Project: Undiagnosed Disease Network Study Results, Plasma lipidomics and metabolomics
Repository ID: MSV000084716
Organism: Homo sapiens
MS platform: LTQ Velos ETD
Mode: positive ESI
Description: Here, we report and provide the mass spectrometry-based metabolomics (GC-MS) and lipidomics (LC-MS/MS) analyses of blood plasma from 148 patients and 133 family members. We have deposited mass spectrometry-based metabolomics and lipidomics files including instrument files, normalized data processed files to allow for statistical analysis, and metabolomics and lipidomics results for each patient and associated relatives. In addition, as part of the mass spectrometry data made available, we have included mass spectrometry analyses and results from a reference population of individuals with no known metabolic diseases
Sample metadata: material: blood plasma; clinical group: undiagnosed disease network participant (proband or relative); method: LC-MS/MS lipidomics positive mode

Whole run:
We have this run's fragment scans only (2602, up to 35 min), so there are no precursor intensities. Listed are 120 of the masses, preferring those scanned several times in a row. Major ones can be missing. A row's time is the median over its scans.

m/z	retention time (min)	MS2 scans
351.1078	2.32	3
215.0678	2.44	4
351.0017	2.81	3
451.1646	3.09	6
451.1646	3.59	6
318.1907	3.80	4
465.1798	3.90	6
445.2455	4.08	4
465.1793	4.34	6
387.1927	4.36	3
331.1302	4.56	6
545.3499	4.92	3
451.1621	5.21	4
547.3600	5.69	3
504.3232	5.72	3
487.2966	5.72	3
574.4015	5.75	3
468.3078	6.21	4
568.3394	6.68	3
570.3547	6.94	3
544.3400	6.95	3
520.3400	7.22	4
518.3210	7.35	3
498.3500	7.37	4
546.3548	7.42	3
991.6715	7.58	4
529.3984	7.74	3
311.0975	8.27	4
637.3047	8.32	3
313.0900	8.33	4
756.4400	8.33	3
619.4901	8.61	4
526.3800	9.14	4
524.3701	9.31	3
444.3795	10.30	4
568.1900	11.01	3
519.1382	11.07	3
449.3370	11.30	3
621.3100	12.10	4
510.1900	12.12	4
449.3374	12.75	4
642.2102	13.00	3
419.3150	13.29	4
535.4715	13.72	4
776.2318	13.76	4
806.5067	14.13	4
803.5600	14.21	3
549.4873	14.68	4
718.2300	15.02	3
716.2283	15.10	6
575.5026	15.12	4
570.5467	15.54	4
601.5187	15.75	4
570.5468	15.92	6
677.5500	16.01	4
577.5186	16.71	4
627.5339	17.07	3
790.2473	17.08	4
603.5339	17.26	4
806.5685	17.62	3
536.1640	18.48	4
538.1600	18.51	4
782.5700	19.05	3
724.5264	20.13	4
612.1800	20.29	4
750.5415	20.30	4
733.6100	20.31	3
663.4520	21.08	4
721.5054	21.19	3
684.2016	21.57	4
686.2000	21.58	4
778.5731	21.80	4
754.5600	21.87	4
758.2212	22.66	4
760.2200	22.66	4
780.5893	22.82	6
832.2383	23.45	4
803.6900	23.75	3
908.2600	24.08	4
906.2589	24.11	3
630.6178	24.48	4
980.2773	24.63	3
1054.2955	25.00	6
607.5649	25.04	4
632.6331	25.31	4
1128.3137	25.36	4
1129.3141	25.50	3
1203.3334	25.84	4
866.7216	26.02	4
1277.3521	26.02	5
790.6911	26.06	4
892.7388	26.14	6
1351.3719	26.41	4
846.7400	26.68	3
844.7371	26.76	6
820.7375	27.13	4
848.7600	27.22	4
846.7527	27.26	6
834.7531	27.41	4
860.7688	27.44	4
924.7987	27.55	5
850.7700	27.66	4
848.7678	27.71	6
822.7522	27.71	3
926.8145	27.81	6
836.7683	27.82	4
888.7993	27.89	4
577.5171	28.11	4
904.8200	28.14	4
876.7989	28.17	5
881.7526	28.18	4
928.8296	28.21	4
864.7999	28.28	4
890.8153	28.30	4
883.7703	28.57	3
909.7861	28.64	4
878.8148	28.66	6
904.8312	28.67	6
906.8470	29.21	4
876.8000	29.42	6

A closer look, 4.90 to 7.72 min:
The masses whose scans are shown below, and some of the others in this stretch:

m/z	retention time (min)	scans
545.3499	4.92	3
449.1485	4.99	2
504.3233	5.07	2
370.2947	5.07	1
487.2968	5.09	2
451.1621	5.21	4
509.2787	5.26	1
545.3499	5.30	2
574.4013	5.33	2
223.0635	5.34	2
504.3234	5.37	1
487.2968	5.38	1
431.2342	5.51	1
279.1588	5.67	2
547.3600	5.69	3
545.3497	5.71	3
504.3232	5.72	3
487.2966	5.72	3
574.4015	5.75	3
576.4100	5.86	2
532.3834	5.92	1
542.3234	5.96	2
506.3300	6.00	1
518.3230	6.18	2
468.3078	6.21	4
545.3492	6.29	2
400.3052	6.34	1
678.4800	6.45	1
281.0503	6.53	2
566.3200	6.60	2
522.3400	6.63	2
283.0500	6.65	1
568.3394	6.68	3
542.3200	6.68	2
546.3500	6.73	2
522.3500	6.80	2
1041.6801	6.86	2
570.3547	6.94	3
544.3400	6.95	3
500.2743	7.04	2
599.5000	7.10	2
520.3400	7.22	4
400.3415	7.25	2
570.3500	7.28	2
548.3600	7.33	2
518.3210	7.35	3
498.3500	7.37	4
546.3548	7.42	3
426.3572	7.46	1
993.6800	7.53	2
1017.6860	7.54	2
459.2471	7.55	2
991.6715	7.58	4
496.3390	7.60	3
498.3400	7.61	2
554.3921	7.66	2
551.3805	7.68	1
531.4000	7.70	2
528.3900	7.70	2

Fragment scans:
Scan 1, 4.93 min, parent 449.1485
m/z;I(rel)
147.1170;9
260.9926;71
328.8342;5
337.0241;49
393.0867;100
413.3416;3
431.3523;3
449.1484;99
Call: Precursor loses C4H8 to 393.0867. Fragments with one fitting formula: 147.1170 C11H15+. Tentative formulas, best first: C19H31O8P2+ 0.32; C24H27NaO5P+ 0.13.

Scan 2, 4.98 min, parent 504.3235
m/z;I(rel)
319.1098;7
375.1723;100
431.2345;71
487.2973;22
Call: Ion formula probably C29H47NO4P+. (p = 0.59).
Chance of each structure for C29H43O4P [M+NH4]+: CC(C)(C)c1cc2c(c(C(C)(C)C)c1)OP(=O)(O)Oc1c(cc(C(C)(C)C)cc1C(C)(C)C)C2 (0.47); none of these (0.53)
Peaks: m/z 487.2973 C29H44O4P+ (NH3 lost); m/z 431.2345 C25H36O4P+ (C4H11N lost); m/z 375.1723 C21H28O4P+; m/z 319.1098 C17H20O4P+

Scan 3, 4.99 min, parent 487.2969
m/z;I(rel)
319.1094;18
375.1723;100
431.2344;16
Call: Tentatively CC(C)(C)c1cc2c(c(C(C)(C)C)c1)OP(=O)(O)Oc1c(cc(C(C)(C)C)cc1C(C)(C)C)C2 (C29H43O4P, [M+H]+). (p = 0.54).
Chance of each structure for C29H43O4P [M+H]+: CC(C)(C)c1cc2c(c(C(C)(C)C)c1)OP(=O)(O)Oc1c(cc(C(C)(C)C)cc1C(C)(C)C)C2 (0.54); CC(C)(C)c1ccc2c(C(C)(C)C)c1Cc1c(C(C)(C)C)ccc(c1C(C)(C)C)OP(=O)(O)O2 (0.04); COP1(=O)Oc2c(cc(C(C)(C)C)cc2C(C)(C)C)-c2cc(C(C)(C)C)cc(C(C)(C)C)c2O1 (0.04); CC(C)(C)c1cc2c(c(C(C)(C)C)c1)Cc1c(cc(C(C)(C)C)cc1C(C)(C)C)OP(=O)(O)O2 (0.04); none of these (0.34)
Peaks: m/z 431.2344 C25H36O4P+ (C4H8 lost); m/z 375.1723 C21H28O4P+; m/z 319.1094 C17H20O4P+

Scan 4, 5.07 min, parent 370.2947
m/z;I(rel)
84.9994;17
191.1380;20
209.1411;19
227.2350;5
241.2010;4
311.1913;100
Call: Ion formula probably C21H40NO4+. This scan alone may not settle the call. Much of the strong signal is not assigned to this ion.

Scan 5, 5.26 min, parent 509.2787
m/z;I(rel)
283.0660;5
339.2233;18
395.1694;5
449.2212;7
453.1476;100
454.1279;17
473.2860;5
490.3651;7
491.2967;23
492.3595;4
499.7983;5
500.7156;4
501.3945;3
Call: Ion formula C29H43NaO4P+; adduct and structure open. This ion alone may not settle the call.

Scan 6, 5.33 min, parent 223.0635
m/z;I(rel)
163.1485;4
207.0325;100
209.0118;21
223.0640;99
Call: Likely siloxane background ion. (p = 0.95)

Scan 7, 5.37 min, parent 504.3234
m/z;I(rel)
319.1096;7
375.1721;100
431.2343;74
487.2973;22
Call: Ion formula probably C29H47NO4P+. (p = 0.59).
Chance of each structure for C29H43O4P [M+NH4]+: CC(C)(C)c1cc2c(c(C(C)(C)C)c1)OP(=O)(O)Oc1c(cc(C(C)(C)C)cc1C(C)(C)C)C2 (0.47); none of these (0.53)
Peaks: m/z 487.2973 C29H44O4P+ (NH3 lost); m/z 431.2343 C25H36O4P+ (C4H11N lost); m/z 375.1721 C21H28O4P+; m/z 319.1096 C17H20O4P+

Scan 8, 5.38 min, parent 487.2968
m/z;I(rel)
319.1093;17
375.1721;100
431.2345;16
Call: Tentatively CC(C)(C)c1cc2c(c(C(C)(C)C)c1)OP(=O)(O)Oc1c(cc(C(C)(C)C)cc1C(C)(C)C)C2 (C29H43O4P, [M+H]+). (p = 0.54). Likely class: Organic phosphoric acids and derivatives.
Chance of each structure for C29H43O4P [M+H]+: CC(C)(C)c1cc2c(c(C(C)(C)C)c1)OP(=O)(O)Oc1c(cc(C(C)(C)C)cc1C(C)(C)C)C2 (0.54); CC(C)(C)c1ccc2c(C(C)(C)C)c1Cc1c(C(C)(C)C)ccc(c1C(C)(C)C)OP(=O)(O)O2 (0.04); COP1(=O)Oc2c(cc(C(C)(C)C)cc2C(C)(C)C)-c2cc(C(C)(C)C)cc(C(C)(C)C)c2O1 (0.04); CC(C)(C)c1cc2c(c(C(C)(C)C)c1)Cc1c(cc(C(C)(C)C)cc1C(C)(C)C)OP(=O)(O)O2 (0.04); none of these (0.34)
Peaks: m/z 431.2345 C25H36O4P+ (C4H8 lost); m/z 375.1721 C21H28O4P+; m/z 319.1093 C17H20O4P+

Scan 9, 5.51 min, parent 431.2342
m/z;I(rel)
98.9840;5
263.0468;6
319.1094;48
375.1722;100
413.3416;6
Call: Precursor loses C4H8 to 375.1722. Tentative formulas, best first: C25H36O4P+ 0.20.

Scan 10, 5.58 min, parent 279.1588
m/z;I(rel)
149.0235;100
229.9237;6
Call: Tentatively Dibutyl phthalate, CCCCOC(=O)c1ccccc1C(=O)OCCCC or a related isomer (C16H22O4, [M+H]+). (p = 0.52). Likely class: Benzene and substituted derivatives.
Peaks: m/z 149.0235 C8H5O3+

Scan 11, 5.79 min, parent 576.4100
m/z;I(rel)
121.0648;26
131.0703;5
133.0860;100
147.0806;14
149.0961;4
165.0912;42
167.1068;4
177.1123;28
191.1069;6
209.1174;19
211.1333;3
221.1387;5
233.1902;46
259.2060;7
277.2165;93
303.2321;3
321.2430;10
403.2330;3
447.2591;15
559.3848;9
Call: Tentatively Anapoe-X-114, CC(C)(C)CC(C)(C)c1ccc(OCCOCCOCCOCCOCCOCCOCCOCCO)cc1 (C30H54O9, [M+NH4]+). (p = 0.61).
Chance of each structure for C30H54O9 [M+NH4]+: Anapoe-X-114, CC(C)(C)CC(C)(C)c1ccc(OCCOCCOCCOCCOCCOCCOCCOCCO)cc1 (0.61); none of these (0.39)
Peaks: m/z 559.3848 C30H55O9+ (NH3 lost); m/z 447.2591 C22H39O9+; m/z 277.2165 C18H29O2+; m/z 259.2060 C18H27O+; m/z 233.1902 C16H25O+; m/z 221.1387 C10H21O5+; m/z 209.1174 C12H17O3+; m/z 191.1069 C12H15O2+; m/z 177.1123 C8H17O4+; m/z 165.0912 C10H13O2+; m/z 147.0806 C10H11O+; m/z 133.0860 C6H13O3+; m/z 131.0703 C6H11O3+; m/z 121.0648 C8H9O+

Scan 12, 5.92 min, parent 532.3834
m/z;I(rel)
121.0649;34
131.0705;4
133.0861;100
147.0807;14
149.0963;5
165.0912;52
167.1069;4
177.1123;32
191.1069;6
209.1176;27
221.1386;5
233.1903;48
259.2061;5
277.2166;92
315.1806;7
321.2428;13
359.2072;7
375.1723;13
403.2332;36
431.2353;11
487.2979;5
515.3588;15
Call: [M+NH4]+ of C28H50O8, probably CC(C)(C)CC(C)(C)c1ccc(OCCOCCOCCOCCOCCOCCOCCO)cc1. (p = 0.73).
Chance of each structure for C28H50O8 [M+NH4]+: CC(C)(C)CC(C)(C)c1ccc(OCCOCCOCCOCCOCCOCCOCCO)cc1 (0.73); none of these (0.27)
Peaks: m/z 515.3588 C28H51O8+ (NH3 lost); m/z 403.2332 C20H35O8+ (piece *c1ccc(OCCOCCOCCOCCOCCOCCOCCO)cc1); m/z 359.2072 C18H31O7+; m/z 315.1806 C16H27O6+; m/z 277.2166 C18H29O2+ (piece *CCOCCOc1ccc(C(C)(C)CC(C)(C)C)cc1); m/z 259.2061 C18H27O+; m/z 233.1903 C16H25O+ (piece *CCOc1ccc(C(C)(C)CC(C)(C)C)cc1); m/z 209.1176 C12H17O3+; m/z 191.1069 C12H15O2+; m/z 165.0912 C10H13O2+; m/z 149.0963 C10H13O+; m/z 147.0807 C10H11O+; m/z 121.0649 C8H9O+

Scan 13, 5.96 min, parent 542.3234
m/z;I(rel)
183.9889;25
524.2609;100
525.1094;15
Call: Ion formula C28H49NO7P+; adduct and structure open. This scan alone may not settle the call. Much of the strong signal is not assigned to this ion.

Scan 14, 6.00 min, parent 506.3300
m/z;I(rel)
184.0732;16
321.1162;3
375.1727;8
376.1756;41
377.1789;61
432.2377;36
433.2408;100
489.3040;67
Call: Precursor loses NH3 to 489.3040. Tentative formulas, best first: C29H48NO4S+ 0.19.

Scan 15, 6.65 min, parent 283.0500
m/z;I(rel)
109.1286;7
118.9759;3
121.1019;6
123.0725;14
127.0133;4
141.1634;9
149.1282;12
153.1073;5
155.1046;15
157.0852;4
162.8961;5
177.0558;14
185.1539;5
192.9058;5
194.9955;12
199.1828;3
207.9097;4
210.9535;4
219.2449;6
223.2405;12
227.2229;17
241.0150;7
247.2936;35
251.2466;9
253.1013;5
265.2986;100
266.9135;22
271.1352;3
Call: No confident match or formula.

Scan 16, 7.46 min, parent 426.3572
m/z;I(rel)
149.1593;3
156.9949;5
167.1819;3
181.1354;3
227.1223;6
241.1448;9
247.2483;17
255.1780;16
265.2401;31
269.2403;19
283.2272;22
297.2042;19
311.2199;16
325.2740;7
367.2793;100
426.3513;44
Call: Ion formula probably C25H48NO4+. This scan alone may not settle the call.

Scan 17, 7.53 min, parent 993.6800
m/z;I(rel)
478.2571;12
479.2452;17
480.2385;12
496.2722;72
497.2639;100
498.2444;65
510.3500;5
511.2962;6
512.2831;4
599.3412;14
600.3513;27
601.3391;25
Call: Ion formula probably C48H101N2O14P2+. What was isolated is the M+2 isotope of that ion. (p = 0.55)

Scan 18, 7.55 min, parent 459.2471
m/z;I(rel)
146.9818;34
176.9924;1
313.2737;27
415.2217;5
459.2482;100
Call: Tentatively C=COP(=O)(O)OCC(O)COC(=O)CCCCCCCCCCCCCCC or a related isomer (C21H41O7P, [M+Na]+). (p = 0.51). Likely class: Glycerophospholipids.
Chance of each structure for C21H41O7P [M+Na]+: C=COP(=O)(O)OCC(O)COC(=O)CCCCCCCCCCCCCCC (0.25); CCCCCCCCCCCCCCCC(=O)OCC(O)COP1(=O)OCCO1 (in silico) (0.10); none of these (0.65)
Peaks: m/z 459.2482 C21H41NaO7P+ precursor; m/z 415.2217 C19H37NaO6P+ (C2H4O lost); m/z 313.2737 C19H37O3+; m/z 146.9818 C2H5NaO4P+

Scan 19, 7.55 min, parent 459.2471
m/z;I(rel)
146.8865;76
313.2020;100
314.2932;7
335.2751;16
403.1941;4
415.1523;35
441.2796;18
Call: Ion formula probably C21H41NaO7P+. This scan alone may not settle the call.

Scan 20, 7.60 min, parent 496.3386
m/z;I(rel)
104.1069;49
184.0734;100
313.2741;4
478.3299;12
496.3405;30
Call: [M+H]+ of LPC 16:0, C24H50NO7P (rule-based lipid annotation).
Peaks: m/z 496.3405 C24H51NO7P+ precursor; m/z 478.3299 C24H49NO6P+ (H2O lost); m/z 184.0734 C5H15NO4P+; m/z 104.1069 C5H14NO+

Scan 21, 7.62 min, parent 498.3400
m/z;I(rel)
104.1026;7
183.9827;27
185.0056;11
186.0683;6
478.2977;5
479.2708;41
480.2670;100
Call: Ion formula probably C27H48NO7+. This scan alone may not settle the call. Much of the strong signal is not assigned to this ion.

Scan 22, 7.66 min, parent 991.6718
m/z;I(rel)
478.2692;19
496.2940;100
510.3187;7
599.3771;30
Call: Comes out with scan 20, and the two masses fit one molecule, C24H50NO7P, as [M+H]+ there and [2M+H]+ here. That would make the ion C48H101N2O14P2+.
Peaks: m/z 510.3187 C24H49NO8P+; m/z 496.2940 C23H48NO6P2+; m/z 478.2692 C19H46NO8P2+

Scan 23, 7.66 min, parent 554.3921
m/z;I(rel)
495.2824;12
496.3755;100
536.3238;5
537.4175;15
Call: Ion formula probably C26H57N3O7P+. This scan alone may not settle the call. (p = 0.70).
Peaks: m/z 496.3755 C25H55NO6P+ (CH2N2O lost)

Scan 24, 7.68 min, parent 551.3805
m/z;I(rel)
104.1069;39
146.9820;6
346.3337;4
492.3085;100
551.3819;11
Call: Precursor loses C3H9N to 492.3085. Fragments with one fitting formula: 104.1069 C5H14NO+. Commonly read as 104.1069 (choline), though other structures fit.

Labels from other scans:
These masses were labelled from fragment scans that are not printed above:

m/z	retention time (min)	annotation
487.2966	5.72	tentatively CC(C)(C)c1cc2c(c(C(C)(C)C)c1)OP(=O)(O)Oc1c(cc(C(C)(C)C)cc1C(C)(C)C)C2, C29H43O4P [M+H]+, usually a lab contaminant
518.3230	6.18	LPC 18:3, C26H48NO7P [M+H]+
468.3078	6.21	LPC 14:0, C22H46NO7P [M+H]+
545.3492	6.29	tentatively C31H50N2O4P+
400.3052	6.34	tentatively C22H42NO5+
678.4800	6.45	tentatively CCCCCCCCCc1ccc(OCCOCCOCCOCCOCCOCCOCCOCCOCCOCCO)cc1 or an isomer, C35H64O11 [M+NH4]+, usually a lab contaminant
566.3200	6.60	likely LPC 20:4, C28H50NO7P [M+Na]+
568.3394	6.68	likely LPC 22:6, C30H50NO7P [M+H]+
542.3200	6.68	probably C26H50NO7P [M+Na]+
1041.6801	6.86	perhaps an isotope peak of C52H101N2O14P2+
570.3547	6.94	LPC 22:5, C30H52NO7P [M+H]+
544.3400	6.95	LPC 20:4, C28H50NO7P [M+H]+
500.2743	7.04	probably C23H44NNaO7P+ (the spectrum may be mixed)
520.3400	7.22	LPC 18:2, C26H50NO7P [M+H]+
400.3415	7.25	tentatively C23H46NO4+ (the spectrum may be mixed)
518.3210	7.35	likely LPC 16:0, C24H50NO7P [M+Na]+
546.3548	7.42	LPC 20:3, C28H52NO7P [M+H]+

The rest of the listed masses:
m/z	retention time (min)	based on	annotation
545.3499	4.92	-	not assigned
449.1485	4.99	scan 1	not assigned
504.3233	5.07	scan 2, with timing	probably [M+NH4]+ of the molecule that gives 487.2968 (C29H43O4P), usually a lab contaminant
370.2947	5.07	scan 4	tentatively C21H40NO4+ (the spectrum may be mixed)
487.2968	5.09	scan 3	tentatively CC(C)(C)c1cc2c(c(C(C)(C)C)c1)OP(=O)(O)Oc1c(cc(C(C)(C)C)cc1C(C)(C)C)C2, C29H43O4P [M+H]+, usually a lab contaminant
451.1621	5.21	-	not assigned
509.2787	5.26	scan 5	probably C29H43NaO4P+
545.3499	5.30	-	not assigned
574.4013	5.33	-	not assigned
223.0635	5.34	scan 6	probably a siloxane background ion
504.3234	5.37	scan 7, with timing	probably [M+NH4]+ of the molecule that gives 487.2968 (C29H43O4P), usually a lab contaminant
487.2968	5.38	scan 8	tentatively CC(C)(C)c1cc2c(c(C(C)(C)C)c1)OP(=O)(O)Oc1c(cc(C(C)(C)C)cc1C(C)(C)C)C2, C29H43O4P [M+H]+, usually a lab contaminant
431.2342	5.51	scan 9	not assigned
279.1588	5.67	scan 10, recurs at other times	tentatively Dibutyl phthalate or an isomer, C16H22O4 [M+H]+, usually a lab contaminant (perhaps background, or a peak's tail)
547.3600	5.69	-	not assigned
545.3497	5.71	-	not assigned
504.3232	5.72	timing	probably [M+NH4]+ of the molecule that gives 487.2966 (C29H43O4P), usually a lab contaminant
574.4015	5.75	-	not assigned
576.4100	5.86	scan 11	tentatively Anapoe-X-114, C30H54O9 [M+NH4]+, usually a lab contaminant
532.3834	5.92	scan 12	likely CC(C)(C)CC(C)(C)c1ccc(OCCOCCOCCOCCOCCOCCOCCO)cc1, C28H50O8 [M+NH4]+, usually a lab contaminant
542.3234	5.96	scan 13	probably C28H49NO7P+ (the spectrum may be mixed)
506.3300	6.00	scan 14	not assigned
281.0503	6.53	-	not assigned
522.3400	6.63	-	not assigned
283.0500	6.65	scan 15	not assigned
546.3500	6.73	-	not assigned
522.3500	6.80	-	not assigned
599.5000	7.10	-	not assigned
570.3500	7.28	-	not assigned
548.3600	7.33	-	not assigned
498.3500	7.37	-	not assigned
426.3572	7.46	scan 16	tentatively C25H48NO4+
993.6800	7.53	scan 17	perhaps an isotope peak of C48H101N2O14P2+
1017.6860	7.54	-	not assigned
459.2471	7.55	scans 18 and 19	tentatively C=COP(=O)(O)OCC(O)COC(=O)CCCCCCCCCCCCCCC or an isomer, C21H41O7P [M+Na]+
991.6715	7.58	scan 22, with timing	probably [2M+H]+ of the molecule that gives 496.3390 (LPC 16:0)
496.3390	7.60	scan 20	LPC 16:0, C24H50NO7P [M+H]+
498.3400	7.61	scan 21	tentatively C27H48NO7+ (the spectrum may be mixed)
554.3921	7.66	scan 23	tentatively C26H57N3O7P+
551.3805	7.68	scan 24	not assigned
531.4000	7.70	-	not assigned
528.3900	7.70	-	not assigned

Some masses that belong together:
- At 5.09 min, 2 masses probably come from one molecule, tentatively CC(C)(C)c1cc2c(c(C(C)(C)C)c1)OP(=O)(O)Oc1c(cc(C(C)(C)C)cc1C(C)(C)C)C2 (C29H43O4P), usually a lab contaminant: 487.2968 [M+H]+ and 504.3233 [M+NH4]+.
- At 5.38 min, 2 masses probably come from one molecule, tentatively CC(C)(C)c1cc2c(c(C(C)(C)C)c1)OP(=O)(O)Oc1c(cc(C(C)(C)C)cc1C(C)(C)C)C2 (C29H43O4P), usually a lab contaminant: 487.2968 [M+H]+ and 504.3234 [M+NH4]+.
- At 5.72 min, 2 masses probably come from one molecule, tentatively CC(C)(C)c1cc2c(c(C(C)(C)C)c1)OP(=O)(O)Oc1c(cc(C(C)(C)C)cc1C(C)(C)C)C2 (C29H43O4P), usually a lab contaminant: 487.2966 [M+H]+ and 504.3232 [M+NH4]+.
- At 7.60 min, 2 masses probably come from one molecule, LPC 16:0 (C24H50NO7P): 496.3390 [M+H]+ and 991.6715 [2M+H]+.